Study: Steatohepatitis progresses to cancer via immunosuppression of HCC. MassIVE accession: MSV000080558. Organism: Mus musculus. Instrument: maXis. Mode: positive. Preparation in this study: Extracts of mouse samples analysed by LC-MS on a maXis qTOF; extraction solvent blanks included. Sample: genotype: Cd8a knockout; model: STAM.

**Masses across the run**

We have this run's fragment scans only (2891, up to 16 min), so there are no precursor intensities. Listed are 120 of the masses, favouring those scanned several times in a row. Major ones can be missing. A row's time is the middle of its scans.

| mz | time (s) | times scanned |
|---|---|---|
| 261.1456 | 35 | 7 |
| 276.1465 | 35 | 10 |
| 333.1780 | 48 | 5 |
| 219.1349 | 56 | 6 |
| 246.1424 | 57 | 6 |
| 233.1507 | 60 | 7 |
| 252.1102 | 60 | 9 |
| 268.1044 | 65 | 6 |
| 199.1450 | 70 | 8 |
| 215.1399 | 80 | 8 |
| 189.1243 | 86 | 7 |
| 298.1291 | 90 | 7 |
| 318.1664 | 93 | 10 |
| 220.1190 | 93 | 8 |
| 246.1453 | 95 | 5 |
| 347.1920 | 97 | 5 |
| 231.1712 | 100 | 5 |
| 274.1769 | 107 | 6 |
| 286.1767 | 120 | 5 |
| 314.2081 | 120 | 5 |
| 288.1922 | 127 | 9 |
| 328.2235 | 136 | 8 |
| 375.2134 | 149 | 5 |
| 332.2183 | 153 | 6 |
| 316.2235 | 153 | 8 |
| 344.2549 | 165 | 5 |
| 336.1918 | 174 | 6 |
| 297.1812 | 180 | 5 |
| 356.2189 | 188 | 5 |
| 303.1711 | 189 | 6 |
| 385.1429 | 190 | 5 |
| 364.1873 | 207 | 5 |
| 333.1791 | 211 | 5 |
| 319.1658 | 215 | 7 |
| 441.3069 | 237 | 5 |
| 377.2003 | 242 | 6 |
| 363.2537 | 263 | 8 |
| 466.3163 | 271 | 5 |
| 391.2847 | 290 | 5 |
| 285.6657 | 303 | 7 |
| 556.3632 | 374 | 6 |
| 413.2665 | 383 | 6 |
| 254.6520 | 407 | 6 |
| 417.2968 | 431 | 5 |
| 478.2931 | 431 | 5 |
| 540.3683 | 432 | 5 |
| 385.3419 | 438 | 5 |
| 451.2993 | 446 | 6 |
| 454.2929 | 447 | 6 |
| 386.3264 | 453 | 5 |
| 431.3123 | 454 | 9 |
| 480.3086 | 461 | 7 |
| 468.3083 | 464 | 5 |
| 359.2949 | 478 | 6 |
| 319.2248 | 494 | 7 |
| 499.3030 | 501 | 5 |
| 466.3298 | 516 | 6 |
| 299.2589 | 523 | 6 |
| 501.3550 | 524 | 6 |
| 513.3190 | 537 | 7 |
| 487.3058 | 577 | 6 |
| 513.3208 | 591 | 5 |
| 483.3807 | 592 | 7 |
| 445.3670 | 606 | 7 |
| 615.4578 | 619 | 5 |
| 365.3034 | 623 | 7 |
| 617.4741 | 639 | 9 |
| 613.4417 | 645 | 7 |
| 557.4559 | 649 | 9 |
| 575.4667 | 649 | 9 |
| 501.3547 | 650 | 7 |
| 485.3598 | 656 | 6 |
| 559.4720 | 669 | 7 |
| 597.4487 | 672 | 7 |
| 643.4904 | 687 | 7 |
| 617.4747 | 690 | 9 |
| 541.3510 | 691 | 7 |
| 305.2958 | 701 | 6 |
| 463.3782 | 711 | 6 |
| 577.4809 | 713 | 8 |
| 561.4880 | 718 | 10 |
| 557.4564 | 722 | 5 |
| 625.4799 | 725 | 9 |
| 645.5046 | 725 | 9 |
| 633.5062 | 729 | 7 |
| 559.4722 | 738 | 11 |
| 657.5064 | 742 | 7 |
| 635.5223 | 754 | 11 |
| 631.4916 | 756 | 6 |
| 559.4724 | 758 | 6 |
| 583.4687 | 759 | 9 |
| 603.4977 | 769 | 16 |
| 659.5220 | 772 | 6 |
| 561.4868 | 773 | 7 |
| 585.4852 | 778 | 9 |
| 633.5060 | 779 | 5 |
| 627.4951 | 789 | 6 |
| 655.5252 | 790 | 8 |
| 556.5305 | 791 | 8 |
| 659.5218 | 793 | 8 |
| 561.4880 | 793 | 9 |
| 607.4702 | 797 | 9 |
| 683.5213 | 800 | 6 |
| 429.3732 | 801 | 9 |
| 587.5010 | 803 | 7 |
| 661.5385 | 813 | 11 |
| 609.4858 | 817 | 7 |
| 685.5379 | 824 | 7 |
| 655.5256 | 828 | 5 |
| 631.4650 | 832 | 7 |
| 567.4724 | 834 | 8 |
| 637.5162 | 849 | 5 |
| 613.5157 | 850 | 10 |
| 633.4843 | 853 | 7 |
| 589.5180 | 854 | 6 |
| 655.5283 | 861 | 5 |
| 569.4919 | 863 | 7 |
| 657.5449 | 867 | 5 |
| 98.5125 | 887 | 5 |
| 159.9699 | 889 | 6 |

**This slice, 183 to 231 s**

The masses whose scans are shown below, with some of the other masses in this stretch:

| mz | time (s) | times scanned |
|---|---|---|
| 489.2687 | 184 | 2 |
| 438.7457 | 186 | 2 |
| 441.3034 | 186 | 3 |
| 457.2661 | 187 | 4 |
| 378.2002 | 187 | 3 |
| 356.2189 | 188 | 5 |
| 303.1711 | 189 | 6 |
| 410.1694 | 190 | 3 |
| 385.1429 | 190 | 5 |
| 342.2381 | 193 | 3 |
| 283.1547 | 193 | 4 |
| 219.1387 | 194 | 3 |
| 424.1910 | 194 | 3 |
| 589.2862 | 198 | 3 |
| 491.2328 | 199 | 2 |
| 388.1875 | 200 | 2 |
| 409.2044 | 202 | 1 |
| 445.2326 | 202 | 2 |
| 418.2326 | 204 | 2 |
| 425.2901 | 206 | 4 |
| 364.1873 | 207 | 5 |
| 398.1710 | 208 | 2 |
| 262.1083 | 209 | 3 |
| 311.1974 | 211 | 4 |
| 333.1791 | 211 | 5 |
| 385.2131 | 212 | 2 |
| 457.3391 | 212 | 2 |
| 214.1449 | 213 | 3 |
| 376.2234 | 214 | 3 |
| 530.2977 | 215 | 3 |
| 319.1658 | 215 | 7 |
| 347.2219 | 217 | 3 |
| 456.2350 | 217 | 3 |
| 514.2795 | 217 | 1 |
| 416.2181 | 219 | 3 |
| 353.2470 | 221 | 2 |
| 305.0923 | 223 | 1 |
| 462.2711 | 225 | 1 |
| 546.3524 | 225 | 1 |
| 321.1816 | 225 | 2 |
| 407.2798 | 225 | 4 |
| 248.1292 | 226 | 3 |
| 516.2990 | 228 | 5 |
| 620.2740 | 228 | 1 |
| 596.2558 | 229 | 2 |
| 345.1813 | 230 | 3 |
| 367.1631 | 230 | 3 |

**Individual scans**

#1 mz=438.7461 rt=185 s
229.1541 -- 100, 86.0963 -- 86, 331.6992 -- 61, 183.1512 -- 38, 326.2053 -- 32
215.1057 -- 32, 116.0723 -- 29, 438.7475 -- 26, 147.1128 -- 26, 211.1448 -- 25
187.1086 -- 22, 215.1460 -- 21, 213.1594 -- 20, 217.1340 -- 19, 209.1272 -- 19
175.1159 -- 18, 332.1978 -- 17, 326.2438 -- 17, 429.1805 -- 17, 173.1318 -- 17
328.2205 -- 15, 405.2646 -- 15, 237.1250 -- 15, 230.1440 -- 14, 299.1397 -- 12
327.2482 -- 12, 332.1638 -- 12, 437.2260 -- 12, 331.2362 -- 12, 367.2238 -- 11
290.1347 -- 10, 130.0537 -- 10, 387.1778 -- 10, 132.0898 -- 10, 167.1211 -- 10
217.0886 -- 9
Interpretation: By mass alone: 116.0723 C5H10NO2+, 86.0963 C5H12N+. Commonly read as 86.0963 (leucine or isoleucine immonium), though other structures fit.

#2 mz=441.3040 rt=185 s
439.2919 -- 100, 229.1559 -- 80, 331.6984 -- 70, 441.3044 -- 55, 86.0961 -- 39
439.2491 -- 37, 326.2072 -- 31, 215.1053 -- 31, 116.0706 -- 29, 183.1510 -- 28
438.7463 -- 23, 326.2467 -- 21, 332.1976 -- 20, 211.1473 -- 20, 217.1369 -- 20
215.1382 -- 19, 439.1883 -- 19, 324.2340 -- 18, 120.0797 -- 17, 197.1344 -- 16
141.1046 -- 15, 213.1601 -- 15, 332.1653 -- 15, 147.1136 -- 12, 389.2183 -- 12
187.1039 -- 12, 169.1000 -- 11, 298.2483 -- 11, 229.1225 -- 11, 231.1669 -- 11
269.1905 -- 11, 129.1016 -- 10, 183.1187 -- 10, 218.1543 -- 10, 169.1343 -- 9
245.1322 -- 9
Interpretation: Ion formula probably C22H41N4O5+. A better scan would help confirm this.
Assigned peaks: 86.0961 C5H12N+ | 116.0706 C5H10NO2+ | 120.0797 C8H10N+ | 129.1016 C6H13N2O+ | 147.1136 C6H15N2O2+ | 169.1000 C13H13+ | 169.1343 C9H17N2O+ | 183.1187 C14H15+ | 183.1510 C10H19N2O+ | 197.1344 C15H17+ | 211.1473 C16H19+ | 213.1601 C11H21N2O2+ | 215.1382 C10H19N2O3+ | 218.1543 C14H20NO+ | 229.1225 C15H17O2+ | 229.1559 C11H21N2O3+ | 269.1905 C19H25O+ | 298.2483 C16H32N3O2+ | 326.2072 C16H28N3O4+ | 326.2467 C17H32N3O3+ | 441.3044 C22H41N4O5+ precursor

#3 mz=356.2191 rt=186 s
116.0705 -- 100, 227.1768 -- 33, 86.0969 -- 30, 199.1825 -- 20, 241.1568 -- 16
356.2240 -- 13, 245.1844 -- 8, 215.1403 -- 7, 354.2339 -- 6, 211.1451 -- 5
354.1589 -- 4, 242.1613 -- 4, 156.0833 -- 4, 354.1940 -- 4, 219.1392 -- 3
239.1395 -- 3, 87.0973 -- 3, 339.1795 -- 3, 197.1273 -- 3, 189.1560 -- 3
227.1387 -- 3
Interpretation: Ion formula probably C17H30N3O5+. A better scan would help confirm this.
Assigned peaks: 86.0969 C5H12N+ | 116.0705 C5H10NO2+ | 199.1825 C11H23N2O+ | 211.1451 C11H19N2O2+ | 215.1403 C10H19N2O3+ | 227.1768 C12H23N2O2+ | 241.1568 C12H21N2O3+ | 245.1844 C12H25N2O3+

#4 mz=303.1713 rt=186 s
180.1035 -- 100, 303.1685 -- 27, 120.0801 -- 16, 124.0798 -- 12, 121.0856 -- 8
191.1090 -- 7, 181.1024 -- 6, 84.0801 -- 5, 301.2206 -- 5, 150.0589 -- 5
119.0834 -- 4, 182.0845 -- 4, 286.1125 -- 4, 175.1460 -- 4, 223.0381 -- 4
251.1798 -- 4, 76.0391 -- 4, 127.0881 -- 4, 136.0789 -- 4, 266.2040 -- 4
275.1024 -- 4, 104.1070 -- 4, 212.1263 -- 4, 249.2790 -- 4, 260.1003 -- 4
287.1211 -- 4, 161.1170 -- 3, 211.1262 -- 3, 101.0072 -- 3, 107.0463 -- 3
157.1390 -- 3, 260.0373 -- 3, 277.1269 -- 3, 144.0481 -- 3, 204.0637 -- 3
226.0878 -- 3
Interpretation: Ion C17H23N2O3+, likely [M+H]+ of C17H22N2O3; structure open. A better scan would help confirm this.
Assigned peaks: 84.0801 C5H10N+ | 119.0834 C4H11N2O2+ | 120.0801 C8H10N+ | 180.1035 C10H14NO2+ | 181.1024 C14H13+ | 191.1090 C12H15O2+ | 303.1685 C17H23N2O3+ precursor

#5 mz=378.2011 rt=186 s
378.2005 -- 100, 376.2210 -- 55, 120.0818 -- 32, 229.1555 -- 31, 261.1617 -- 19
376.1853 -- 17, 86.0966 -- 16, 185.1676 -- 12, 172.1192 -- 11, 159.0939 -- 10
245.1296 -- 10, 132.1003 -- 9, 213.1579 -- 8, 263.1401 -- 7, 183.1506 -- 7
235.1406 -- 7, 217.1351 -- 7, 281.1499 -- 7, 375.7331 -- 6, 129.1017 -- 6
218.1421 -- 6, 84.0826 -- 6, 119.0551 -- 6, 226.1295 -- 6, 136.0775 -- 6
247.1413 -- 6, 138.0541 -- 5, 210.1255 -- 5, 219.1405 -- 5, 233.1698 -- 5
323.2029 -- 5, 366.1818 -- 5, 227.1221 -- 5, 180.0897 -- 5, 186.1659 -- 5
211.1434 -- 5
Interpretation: Ion formula probably C17H29N3NaO5+. This ion alone may not settle the call.
Assigned peaks: 84.0826 C5H10N+ | 86.0966 C5H12N+ | 120.0818 C8H10N+ | 129.1017 C6H13N2O+ | 136.0775 C8H10NO+ | 183.1506 C10H19N2O+ | 213.1579 C9H22N2NaO2+ | 217.1351 C13H17N2O+ | 219.1405 C14H19O2+ | 235.1406 C11H20N2NaO2+ | 245.1296 C14H17N2O2+ | 247.1413 C12H20N2NaO2+ | 261.1617 C15H21N2O2+ | 263.1401 C14H19N2O3+ | 378.2005 C17H29N3NaO5+ precursor

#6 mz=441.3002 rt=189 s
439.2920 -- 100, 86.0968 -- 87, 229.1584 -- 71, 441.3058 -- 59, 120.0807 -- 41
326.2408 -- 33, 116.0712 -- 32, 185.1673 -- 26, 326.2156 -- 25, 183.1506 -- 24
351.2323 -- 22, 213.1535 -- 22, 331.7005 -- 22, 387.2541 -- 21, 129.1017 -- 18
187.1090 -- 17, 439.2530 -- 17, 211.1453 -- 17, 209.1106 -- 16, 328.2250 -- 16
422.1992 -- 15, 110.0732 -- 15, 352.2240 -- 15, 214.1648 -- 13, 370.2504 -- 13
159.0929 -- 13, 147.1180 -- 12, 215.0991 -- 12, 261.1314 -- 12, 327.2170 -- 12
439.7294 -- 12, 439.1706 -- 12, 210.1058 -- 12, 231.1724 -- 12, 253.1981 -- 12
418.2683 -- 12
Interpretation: By mass alone: 116.0712 C5H10NO2+, 86.0968 C5H12N+. Commonly read as 86.0968 (leucine or isoleucine immonium), though other structures fit.

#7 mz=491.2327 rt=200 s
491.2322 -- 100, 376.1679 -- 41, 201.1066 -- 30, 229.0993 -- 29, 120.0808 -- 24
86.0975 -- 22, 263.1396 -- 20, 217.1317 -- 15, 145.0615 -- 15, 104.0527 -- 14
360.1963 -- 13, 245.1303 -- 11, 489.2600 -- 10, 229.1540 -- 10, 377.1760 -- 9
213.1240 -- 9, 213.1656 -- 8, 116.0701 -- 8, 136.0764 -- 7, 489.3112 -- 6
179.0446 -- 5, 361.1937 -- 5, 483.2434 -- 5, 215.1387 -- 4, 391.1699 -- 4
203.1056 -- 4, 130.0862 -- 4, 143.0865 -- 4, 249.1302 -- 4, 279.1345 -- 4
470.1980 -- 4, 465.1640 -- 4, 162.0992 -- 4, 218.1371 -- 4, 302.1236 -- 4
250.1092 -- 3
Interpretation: Ion C24H35N4O5S+, likely [M+H]+ of C24H34N4O5S; structure open. Likely class: Polypeptides.
Candidates for C24H34N4O5S [M+H]+, with the chance of each: CSCCC(N)C(=O)N1CCCC1C(=O)NC(Cc1ccccc1)C(=O)N1CCCC1C(=O)O (in silico), p=0.22 | other, p=0.78
Assigned peaks: 86.0975 C5H12N+ | 104.0527 C4H10NS+ | 116.0701 C5H10NO2+ | 120.0808 C8H10N+ | 130.0862 C6H12NO2+ | 136.0764 C8H10NO+ | 143.0865 C11H11+ | 145.0615 C5H9N2O3+ | 179.0446 C8H7N2O3+ | 201.1066 C9H17N2OS+ | 213.1240 C10H17N2O3+ | 215.1387 C10H19N2O3+ | 229.1540 C11H21N2O3+ | 263.1396 C14H19N2O3+ | 279.1345 C14H19N2O4+ | 302.1236 C17H20NO2S+ | 377.1760 C21H29O4S+ | 391.1699 C20H27N2O4S+ | 491.2322 C24H35N4O5S+ precursor

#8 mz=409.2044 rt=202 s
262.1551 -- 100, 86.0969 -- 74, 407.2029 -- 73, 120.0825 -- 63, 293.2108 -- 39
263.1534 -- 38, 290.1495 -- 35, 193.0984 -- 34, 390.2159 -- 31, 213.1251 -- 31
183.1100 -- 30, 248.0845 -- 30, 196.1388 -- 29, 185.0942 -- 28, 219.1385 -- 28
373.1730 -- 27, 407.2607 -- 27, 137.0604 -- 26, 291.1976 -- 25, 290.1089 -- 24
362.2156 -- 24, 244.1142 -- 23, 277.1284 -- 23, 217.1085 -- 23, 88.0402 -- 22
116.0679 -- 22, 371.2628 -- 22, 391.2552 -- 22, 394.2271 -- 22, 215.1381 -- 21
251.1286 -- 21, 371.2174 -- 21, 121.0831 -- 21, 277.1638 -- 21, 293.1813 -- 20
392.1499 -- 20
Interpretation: Neutral losses: C5H8O4 to 277.1638. By mass alone: 88.0402 C3H6NO2+, 86.0969 C5H12N+. Commonly read as 86.0969 (leucine or isoleucine immonium), though other structures fit.

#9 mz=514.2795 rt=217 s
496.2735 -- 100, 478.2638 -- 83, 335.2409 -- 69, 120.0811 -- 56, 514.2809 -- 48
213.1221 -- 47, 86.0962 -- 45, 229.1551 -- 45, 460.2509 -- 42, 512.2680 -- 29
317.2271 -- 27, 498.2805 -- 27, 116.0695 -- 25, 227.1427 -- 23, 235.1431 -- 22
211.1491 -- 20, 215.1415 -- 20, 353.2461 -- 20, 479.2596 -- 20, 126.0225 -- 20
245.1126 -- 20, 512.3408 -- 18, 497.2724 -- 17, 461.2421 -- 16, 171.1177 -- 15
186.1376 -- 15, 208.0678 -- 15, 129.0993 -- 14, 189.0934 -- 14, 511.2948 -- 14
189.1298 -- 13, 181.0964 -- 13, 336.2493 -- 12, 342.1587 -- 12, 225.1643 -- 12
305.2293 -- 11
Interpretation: Ion formula probably C26H44NO7S+. A better scan would help confirm this.
Candidates for C26H43NO7S [M+H]+, with the chance of each: 7-oxo-taurodeoxycholate, CC(CCC(=O)NCCS(=O)(=O)O)C1CCC2C3C(=O)CC4CC(O)CCC4(C)C3CC(O)C12C, p=0.21 | other, p=0.79
Assigned peaks: 86.0962 C5H12N+ | 116.0695 C5H10NO2+ | 120.0811 C8H10N+ | 126.0225 C2H8NO3S+ | 171.1177 C13H15+ | 211.1491 C16H19+ | 215.1415 C15H19O+ | 225.1643 C17H21+ | 227.1427 C16H19O+ | 353.2461 C24H33O2+ | 460.2509 C26H38NO4S+ loss of 3 H2O | 478.2638 C26H40NO5S+ loss of 2 H2O | 496.2735 C26H42NO6S+ loss of H2O | 514.2809 C26H44NO7S+ precursor

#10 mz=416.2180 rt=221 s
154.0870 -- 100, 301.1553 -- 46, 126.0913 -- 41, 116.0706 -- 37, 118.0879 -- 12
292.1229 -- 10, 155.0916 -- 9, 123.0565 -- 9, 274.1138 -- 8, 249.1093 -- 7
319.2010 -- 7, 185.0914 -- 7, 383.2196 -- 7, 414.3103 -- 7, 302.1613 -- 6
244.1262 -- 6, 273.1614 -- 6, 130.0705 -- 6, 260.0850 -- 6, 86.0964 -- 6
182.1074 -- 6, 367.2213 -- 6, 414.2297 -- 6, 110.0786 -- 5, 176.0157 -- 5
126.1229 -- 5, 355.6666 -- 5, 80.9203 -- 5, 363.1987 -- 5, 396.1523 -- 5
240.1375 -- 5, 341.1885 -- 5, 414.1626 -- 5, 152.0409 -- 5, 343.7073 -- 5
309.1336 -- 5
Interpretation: Ion C22H30N3O5+, likely [M+H]+ of C22H29N3O5; structure open. A better scan would help confirm this.
Assigned peaks: 86.0964 C5H12N+ | 116.0706 C5H10NO2+ | 118.0879 C5H12NO2+ | 123.0565 C6H7N2O+ | 126.0913 C7H12NO+ | 154.0870 C8H12NO2+ | 185.0914 C8H13N2O3+ | 240.1375 C16H18NO+ | 273.1614 C16H21N2O2+ | 301.1553 C17H21N2O3+ | 319.2010 C18H27N2O3+ loss of C4H3NO2 | 341.1885 C20H25N2O3+ loss of C2H5NO2

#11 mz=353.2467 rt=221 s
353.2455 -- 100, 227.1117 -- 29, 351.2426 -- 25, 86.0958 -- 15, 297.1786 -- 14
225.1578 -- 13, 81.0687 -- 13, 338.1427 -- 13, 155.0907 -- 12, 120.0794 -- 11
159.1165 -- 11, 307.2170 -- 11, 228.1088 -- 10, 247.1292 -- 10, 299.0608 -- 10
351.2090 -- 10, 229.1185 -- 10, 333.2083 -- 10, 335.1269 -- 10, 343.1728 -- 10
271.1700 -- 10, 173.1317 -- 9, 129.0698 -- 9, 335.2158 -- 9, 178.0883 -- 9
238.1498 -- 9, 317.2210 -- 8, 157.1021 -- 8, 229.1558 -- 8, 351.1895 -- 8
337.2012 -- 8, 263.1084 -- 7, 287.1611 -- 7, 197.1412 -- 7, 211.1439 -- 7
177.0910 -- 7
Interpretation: By mass alone: 157.1021 C12H13+, 86.0958 C5H12N+. Commonly read as 86.0958 (leucine or isoleucine immonium), though other structures fit.

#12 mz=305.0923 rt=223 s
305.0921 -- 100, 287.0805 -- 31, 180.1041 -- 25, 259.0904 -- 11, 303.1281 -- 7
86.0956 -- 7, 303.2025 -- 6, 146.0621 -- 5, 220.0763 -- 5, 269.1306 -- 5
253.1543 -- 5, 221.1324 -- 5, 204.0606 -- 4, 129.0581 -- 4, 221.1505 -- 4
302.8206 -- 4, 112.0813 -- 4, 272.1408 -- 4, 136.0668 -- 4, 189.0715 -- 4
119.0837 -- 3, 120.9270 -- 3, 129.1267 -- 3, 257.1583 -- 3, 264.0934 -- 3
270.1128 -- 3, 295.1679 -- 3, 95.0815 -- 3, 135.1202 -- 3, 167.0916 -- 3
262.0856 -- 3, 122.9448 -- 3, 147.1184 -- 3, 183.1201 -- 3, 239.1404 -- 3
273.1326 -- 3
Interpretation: Ion formula probably C18H13N2O3+. A better scan would help confirm this.

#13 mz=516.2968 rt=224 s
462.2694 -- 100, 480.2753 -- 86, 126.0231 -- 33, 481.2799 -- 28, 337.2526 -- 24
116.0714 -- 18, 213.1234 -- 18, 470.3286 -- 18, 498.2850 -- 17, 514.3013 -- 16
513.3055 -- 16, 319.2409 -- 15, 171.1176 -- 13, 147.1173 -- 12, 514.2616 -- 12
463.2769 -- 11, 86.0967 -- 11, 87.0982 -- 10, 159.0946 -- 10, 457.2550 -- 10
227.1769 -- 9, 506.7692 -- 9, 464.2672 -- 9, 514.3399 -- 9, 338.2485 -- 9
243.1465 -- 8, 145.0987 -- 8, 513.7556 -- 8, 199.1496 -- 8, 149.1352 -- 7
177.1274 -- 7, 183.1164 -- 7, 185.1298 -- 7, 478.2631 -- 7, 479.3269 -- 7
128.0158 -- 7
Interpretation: Ion formula probably C26H46NO7S+. Likely class: Steroids and steroid derivatives.
Assigned peaks: 86.0967 C5H12N+ | 116.0714 C5H10NO2+ | 126.0231 C2H8NO3S+ | 128.0158 C5H6NOS+ | 147.1173 C11H15+ | 171.1176 C13H15+ | 177.1274 C12H17O+ | 183.1164 C14H15+ | 199.1496 C15H19+ | 319.2409 C24H31+ | 337.2526 C24H33O+ | 462.2694 C26H40NO4S+ loss of 3 H2O | 464.2672 C22H42NO7S+ loss of C4H4 | 480.2753 C26H42NO5S+ loss of 2 H2O | 498.2850 C26H44NO6S+ loss of H2O

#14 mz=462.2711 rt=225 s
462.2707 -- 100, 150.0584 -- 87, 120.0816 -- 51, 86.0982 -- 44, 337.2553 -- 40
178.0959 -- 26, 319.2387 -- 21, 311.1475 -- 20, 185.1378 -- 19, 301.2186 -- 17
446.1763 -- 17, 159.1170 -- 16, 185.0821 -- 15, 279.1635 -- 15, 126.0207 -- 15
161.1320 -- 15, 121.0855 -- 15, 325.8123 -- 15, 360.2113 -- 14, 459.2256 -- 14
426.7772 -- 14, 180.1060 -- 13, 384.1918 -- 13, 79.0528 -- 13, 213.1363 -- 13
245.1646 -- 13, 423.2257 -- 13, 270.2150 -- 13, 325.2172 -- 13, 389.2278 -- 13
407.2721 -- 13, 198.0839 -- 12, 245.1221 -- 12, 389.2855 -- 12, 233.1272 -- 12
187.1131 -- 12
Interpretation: Ion formula probably C26H40NO4S+. May be an in-source fragment.
Assigned peaks: 79.0528 C6H7+ | 86.0982 C5H12N+ | 120.0816 C8H10N+ | 126.0207 C2H8NO3S+ | 150.0584 C5H12NO2S+ | 159.1170 C12H15+ | 161.1320 C12H17+ | 180.1060 C7H18NO2S+ | 185.0821 C9H13O4+ | 185.1378 C11H21S+ | 187.1131 C13H15O+ | 245.1221 C12H21O3S+ | 279.1635 C13H27O4S+ | 462.2707 C26H40NO4S+ precursor

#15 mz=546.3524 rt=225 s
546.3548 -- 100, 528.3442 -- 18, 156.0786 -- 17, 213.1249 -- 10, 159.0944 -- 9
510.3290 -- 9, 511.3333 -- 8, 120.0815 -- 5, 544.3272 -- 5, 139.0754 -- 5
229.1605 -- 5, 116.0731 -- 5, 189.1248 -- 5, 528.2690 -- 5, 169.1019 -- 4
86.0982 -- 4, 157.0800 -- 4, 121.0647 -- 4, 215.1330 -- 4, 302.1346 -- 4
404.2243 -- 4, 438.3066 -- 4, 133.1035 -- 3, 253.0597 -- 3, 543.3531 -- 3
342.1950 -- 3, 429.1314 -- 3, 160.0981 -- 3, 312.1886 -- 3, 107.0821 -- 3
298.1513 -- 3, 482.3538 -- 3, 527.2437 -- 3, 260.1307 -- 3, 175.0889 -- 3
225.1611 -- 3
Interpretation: Ion C30H48N3O6+, likely [M+H]+ of C30H47N3O6; structure open. A better scan would help confirm this.
Assigned peaks: 86.0982 C5H12N+ | 107.0821 C3H11N2O2+ | 120.0815 C8H10N+ | 121.0647 C8H9O+ | 139.0754 C8H11O2+ | 169.1019 C13H13+ | 189.1248 C8H17N2O3+ | 213.1249 C10H17N2O3+ | 225.1611 C12H21N2O2+ | 229.1605 C16H21O+ | 253.0597 C14H9N2O3+ | 260.1307 C15H18NO3+ | 302.1346 C12H20N3O6+ | 510.3290 C30H44N3O4+ loss of 2 H2O | 528.3442 C30H46N3O5+ loss of H2O | 546.3548 C30H48N3O6+ precursor

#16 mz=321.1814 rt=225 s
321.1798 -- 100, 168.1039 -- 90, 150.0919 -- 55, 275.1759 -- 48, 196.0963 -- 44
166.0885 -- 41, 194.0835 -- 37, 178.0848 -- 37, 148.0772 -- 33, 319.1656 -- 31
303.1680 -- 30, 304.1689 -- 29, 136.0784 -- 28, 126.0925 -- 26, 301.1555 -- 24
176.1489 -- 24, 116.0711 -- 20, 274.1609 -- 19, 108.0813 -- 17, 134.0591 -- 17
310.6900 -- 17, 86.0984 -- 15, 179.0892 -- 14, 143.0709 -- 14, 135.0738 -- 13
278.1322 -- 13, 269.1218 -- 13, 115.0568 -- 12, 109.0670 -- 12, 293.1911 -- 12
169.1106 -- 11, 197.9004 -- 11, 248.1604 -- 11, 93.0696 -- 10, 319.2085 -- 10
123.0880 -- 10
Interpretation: Ion formula probably C17H25N2O4+.
Assigned peaks: 93.0696 C7H9+ | 108.0813 C7H10N+ | 116.0711 C5H10NO2+ | 126.0925 C7H12NO+ | 134.0591 C8H8NO+ | 143.0709 C7H11O3+ | 148.0772 C9H10NO+ | 150.0919 C9H12NO+ | 168.1039 C9H14NO2+ | 178.0848 C10H12NO2+ | 194.0835 C10H12NO3+ | 196.0963 C10H14NO3+ | 275.1759 C16H23N2O2+ loss of CH2O2 | 303.1680 C17H23N2O3+ loss of H2O | 321.1798 C17H25N2O4+ precursor

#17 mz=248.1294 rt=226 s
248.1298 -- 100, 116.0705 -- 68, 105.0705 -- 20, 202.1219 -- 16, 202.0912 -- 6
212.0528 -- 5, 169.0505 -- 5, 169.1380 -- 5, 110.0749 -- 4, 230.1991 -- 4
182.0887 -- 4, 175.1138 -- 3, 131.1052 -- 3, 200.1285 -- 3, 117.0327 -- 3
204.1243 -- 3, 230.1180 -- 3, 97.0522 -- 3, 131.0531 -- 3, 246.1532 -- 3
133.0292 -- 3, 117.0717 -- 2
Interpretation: [M+H]+ of C14H17NO3; best candidate, uncertain: 1-(3-phenylpropanoyl)pyrrolidine-2-carboxylic acid, O=C(O)C1CCCN1C(=O)CCc1ccccc1. Likely class: Carboxylic acids and derivatives.
Candidates for C14H17NO3 [M+H]+, with the chance of each: 1-(3-phenylpropanoyl)pyrrolidine-2-carboxylic acid, O=C(O)C1CCCN1C(=O)CCc1ccccc1, p=0.56 | other, p=0.44
Assigned peaks: 105.0705 C8H9+ | 116.0705 C5H10NO2+ | 117.0327 C8H5O+ | 175.1138 C12H15O+ loss of C2H3NO2 | 202.1219 C13H16NO+ loss of CH2O2 | 230.1180 C14H16NO2+ loss of H2O | 248.1298 C14H18NO3+ precursor

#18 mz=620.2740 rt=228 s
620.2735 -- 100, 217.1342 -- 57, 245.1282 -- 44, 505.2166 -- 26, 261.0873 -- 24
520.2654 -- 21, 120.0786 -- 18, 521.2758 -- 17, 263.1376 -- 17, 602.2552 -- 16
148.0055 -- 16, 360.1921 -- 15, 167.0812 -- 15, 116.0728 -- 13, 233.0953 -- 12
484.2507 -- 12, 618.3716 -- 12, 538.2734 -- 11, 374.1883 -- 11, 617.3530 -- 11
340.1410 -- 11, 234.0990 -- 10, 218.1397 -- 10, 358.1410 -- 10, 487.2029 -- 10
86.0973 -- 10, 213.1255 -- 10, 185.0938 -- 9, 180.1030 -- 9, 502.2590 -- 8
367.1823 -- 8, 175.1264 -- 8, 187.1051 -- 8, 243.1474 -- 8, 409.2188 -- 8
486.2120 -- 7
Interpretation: Ion C29H42N5O8S+, likely [M+H]+ of C29H41N5O8S; structure open. A better scan would help confirm this.
Candidates for C29H41N5O8S [M+H]+, with the chance of each: CSCCC(NC(=O)C(N)CCC(=O)O)C(=O)N1CCCC1C(=O)NC(Cc1ccccc1)C(=O)N1CCCC1C(=O)O (in silico), p=0.19 | other, p=0.81
Assigned peaks: 86.0973 C5H12N+ | 148.0055 C4H6NO3S+ | 167.0812 C8H11N2O2+ | 175.1264 C8H19N2S+ | 180.1030 C10H14NO2+ | 185.0938 C8H13N2O3+ | 213.1255 C10H17N2O3+ | 217.1342 C13H17N2O+ | 245.1282 C14H17N2O2+ | 538.2734 C25H40N5O6S+ loss of C4H2O2 | 620.2735 C29H42N5O8S+ precursor

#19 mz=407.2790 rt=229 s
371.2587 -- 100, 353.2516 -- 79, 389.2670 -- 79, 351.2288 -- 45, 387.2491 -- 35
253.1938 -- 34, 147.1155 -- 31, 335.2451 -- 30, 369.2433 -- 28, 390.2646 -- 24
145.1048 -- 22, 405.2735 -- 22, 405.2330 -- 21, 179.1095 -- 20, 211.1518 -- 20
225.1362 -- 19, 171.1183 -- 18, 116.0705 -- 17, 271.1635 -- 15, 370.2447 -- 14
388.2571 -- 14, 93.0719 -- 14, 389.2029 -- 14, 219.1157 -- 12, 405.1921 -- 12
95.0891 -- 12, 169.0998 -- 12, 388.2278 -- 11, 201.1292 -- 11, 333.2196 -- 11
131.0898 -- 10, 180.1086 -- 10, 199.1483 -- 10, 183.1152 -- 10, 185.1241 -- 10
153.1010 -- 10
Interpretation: Ion formula C24H39O5+; adduct and structure open.

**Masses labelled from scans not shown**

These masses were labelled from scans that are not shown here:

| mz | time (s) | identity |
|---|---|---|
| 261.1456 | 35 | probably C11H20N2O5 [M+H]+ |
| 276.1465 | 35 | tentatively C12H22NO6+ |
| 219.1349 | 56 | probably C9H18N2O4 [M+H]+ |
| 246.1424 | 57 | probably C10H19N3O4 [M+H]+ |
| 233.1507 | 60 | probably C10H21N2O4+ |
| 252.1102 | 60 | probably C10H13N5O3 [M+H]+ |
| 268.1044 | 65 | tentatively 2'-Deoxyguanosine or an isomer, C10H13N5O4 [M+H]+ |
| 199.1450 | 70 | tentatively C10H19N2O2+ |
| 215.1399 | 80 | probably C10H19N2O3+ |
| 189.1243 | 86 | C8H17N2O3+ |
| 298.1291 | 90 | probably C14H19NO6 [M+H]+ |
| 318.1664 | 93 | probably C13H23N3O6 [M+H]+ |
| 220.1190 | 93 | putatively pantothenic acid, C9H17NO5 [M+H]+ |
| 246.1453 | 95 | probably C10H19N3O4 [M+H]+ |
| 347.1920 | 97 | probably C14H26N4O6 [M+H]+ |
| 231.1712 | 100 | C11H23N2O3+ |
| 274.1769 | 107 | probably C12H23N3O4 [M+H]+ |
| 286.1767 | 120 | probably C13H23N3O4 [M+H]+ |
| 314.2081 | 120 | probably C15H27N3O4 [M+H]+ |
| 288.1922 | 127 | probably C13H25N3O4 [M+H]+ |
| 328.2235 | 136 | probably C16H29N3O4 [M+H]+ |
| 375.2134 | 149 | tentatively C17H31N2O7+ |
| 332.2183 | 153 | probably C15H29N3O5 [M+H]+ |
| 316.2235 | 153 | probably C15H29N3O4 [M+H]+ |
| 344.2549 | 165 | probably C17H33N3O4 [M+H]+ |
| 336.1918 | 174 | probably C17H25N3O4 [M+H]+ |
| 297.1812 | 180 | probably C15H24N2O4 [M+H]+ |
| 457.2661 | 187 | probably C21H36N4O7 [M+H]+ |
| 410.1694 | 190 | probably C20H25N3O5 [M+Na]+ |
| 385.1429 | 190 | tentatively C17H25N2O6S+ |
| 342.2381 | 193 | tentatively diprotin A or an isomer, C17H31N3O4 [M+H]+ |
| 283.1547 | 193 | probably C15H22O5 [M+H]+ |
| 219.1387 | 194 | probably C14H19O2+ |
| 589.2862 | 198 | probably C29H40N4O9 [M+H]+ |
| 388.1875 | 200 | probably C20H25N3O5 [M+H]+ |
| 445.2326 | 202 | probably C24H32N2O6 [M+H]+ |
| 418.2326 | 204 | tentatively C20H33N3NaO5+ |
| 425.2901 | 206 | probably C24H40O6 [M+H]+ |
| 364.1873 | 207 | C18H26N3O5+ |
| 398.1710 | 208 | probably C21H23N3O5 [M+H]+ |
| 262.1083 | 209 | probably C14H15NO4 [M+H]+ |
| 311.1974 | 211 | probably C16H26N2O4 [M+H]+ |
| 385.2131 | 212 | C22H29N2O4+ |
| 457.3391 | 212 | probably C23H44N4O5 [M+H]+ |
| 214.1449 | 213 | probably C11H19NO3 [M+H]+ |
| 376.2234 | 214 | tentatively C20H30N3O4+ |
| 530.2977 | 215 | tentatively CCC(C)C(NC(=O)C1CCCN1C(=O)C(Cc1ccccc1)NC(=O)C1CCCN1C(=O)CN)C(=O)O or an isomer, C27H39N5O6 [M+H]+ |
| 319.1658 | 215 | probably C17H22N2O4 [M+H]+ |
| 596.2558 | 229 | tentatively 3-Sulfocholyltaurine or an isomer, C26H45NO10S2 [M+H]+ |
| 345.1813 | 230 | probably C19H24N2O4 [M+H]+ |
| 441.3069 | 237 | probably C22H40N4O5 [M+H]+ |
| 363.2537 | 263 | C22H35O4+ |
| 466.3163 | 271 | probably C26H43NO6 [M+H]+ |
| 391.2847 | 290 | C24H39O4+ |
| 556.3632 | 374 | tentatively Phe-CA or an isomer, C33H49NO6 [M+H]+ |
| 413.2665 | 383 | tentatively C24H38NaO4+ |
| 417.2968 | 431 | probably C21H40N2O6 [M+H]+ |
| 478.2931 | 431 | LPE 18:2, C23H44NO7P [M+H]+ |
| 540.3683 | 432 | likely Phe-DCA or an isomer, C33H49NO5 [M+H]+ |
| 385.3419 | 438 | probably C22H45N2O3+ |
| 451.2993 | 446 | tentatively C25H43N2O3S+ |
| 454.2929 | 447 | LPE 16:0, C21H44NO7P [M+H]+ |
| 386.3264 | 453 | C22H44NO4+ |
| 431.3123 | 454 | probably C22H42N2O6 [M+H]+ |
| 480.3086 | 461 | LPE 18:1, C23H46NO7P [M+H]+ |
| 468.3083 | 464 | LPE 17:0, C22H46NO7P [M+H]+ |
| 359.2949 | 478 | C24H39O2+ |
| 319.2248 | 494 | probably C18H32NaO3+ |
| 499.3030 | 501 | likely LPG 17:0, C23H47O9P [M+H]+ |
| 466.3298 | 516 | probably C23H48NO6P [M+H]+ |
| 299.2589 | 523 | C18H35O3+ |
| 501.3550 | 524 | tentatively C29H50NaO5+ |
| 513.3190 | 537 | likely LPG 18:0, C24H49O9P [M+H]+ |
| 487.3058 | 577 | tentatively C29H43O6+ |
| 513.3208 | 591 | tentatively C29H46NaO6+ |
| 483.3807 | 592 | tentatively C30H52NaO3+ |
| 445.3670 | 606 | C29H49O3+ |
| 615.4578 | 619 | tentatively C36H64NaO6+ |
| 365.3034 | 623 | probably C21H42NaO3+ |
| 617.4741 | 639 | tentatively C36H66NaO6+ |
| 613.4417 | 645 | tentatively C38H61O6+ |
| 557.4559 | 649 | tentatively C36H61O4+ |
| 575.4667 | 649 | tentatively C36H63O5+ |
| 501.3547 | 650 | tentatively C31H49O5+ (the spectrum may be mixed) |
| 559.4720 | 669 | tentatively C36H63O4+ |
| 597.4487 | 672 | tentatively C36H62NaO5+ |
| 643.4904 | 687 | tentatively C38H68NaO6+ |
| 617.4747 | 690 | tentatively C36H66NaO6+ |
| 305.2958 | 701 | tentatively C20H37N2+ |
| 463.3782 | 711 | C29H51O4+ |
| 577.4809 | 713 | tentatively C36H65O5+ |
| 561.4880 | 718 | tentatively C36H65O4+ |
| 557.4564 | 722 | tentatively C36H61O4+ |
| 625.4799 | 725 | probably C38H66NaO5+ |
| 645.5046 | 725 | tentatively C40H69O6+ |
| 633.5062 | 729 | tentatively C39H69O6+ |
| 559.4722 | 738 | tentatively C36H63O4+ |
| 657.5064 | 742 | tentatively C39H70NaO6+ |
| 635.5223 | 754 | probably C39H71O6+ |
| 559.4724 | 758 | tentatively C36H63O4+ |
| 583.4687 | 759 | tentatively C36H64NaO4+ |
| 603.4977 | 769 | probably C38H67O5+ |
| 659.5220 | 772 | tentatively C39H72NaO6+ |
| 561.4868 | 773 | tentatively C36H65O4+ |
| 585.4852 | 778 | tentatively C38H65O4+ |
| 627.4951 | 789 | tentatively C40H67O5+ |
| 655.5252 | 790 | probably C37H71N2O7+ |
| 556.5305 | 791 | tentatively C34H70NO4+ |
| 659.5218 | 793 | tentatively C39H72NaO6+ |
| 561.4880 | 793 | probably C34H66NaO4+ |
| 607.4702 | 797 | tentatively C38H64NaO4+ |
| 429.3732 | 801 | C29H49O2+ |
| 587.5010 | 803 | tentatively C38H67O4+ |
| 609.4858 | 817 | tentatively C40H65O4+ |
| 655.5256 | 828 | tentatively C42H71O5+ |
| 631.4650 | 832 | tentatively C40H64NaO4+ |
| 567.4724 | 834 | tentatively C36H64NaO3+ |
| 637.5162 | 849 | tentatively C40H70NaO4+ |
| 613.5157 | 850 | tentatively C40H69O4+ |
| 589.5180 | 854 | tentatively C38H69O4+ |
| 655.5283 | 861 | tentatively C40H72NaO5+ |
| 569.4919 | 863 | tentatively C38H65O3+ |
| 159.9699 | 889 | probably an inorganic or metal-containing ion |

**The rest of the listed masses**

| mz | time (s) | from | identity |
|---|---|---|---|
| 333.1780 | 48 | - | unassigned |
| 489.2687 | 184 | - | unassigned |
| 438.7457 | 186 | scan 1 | unassigned |
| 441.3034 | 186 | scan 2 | tentatively C22H41N4O5+ |
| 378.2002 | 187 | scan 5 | tentatively C17H29N3NaO5+ |
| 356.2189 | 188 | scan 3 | tentatively C17H30N3O5+ |
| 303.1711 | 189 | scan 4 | probably C17H22N2O3 [M+H]+ |
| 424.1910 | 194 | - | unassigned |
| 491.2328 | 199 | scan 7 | probably C24H34N4O5S [M+H]+ |
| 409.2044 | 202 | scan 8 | unassigned |
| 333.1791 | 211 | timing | probably [M+Na]+ of the molecule that gives 311.1974 (C16H26N2O4) |
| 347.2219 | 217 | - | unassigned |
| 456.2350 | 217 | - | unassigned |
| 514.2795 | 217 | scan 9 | tentatively C26H44NO7S+ |
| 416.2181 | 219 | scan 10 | probably C22H29N3O5 [M+H]+ |
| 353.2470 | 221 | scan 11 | unassigned |
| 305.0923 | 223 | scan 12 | tentatively C18H13N2O3+ |
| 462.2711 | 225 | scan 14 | tentatively C26H40NO4S+ |
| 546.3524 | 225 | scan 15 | probably C30H47N3O6 [M+H]+ |
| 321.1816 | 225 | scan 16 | tentatively C17H25N2O4+ |
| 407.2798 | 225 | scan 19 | probably C24H39O5+ |
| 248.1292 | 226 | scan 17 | tentatively 1-(3-phenylpropanoyl)pyrrolidine-2-carboxylic acid, C14H17NO3 [M+H]+ |
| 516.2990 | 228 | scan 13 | tentatively C26H46NO7S+ |
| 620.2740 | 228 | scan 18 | probably C29H41N5O8S [M+H]+ |
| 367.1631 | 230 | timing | probably [M+Na]+ of the molecule that gives 345.1813 (C19H24N2O4) |
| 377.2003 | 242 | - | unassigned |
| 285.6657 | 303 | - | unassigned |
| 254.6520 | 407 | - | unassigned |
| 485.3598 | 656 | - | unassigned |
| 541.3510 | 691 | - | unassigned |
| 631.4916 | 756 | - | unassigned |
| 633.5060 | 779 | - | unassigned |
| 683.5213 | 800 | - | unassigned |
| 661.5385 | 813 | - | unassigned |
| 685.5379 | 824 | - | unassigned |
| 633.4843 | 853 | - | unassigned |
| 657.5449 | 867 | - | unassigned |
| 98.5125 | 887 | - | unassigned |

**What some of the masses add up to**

- At 211 s, 2 masses probably come from one molecule, C16H26N2O4: 311.1974 [M+H]+ and 333.1791 [M+Na]+.
- At 230 s, 2 masses probably come from one molecule, C19H24N2O4: 345.1813 [M+H]+ and 367.1631 [M+Na]+.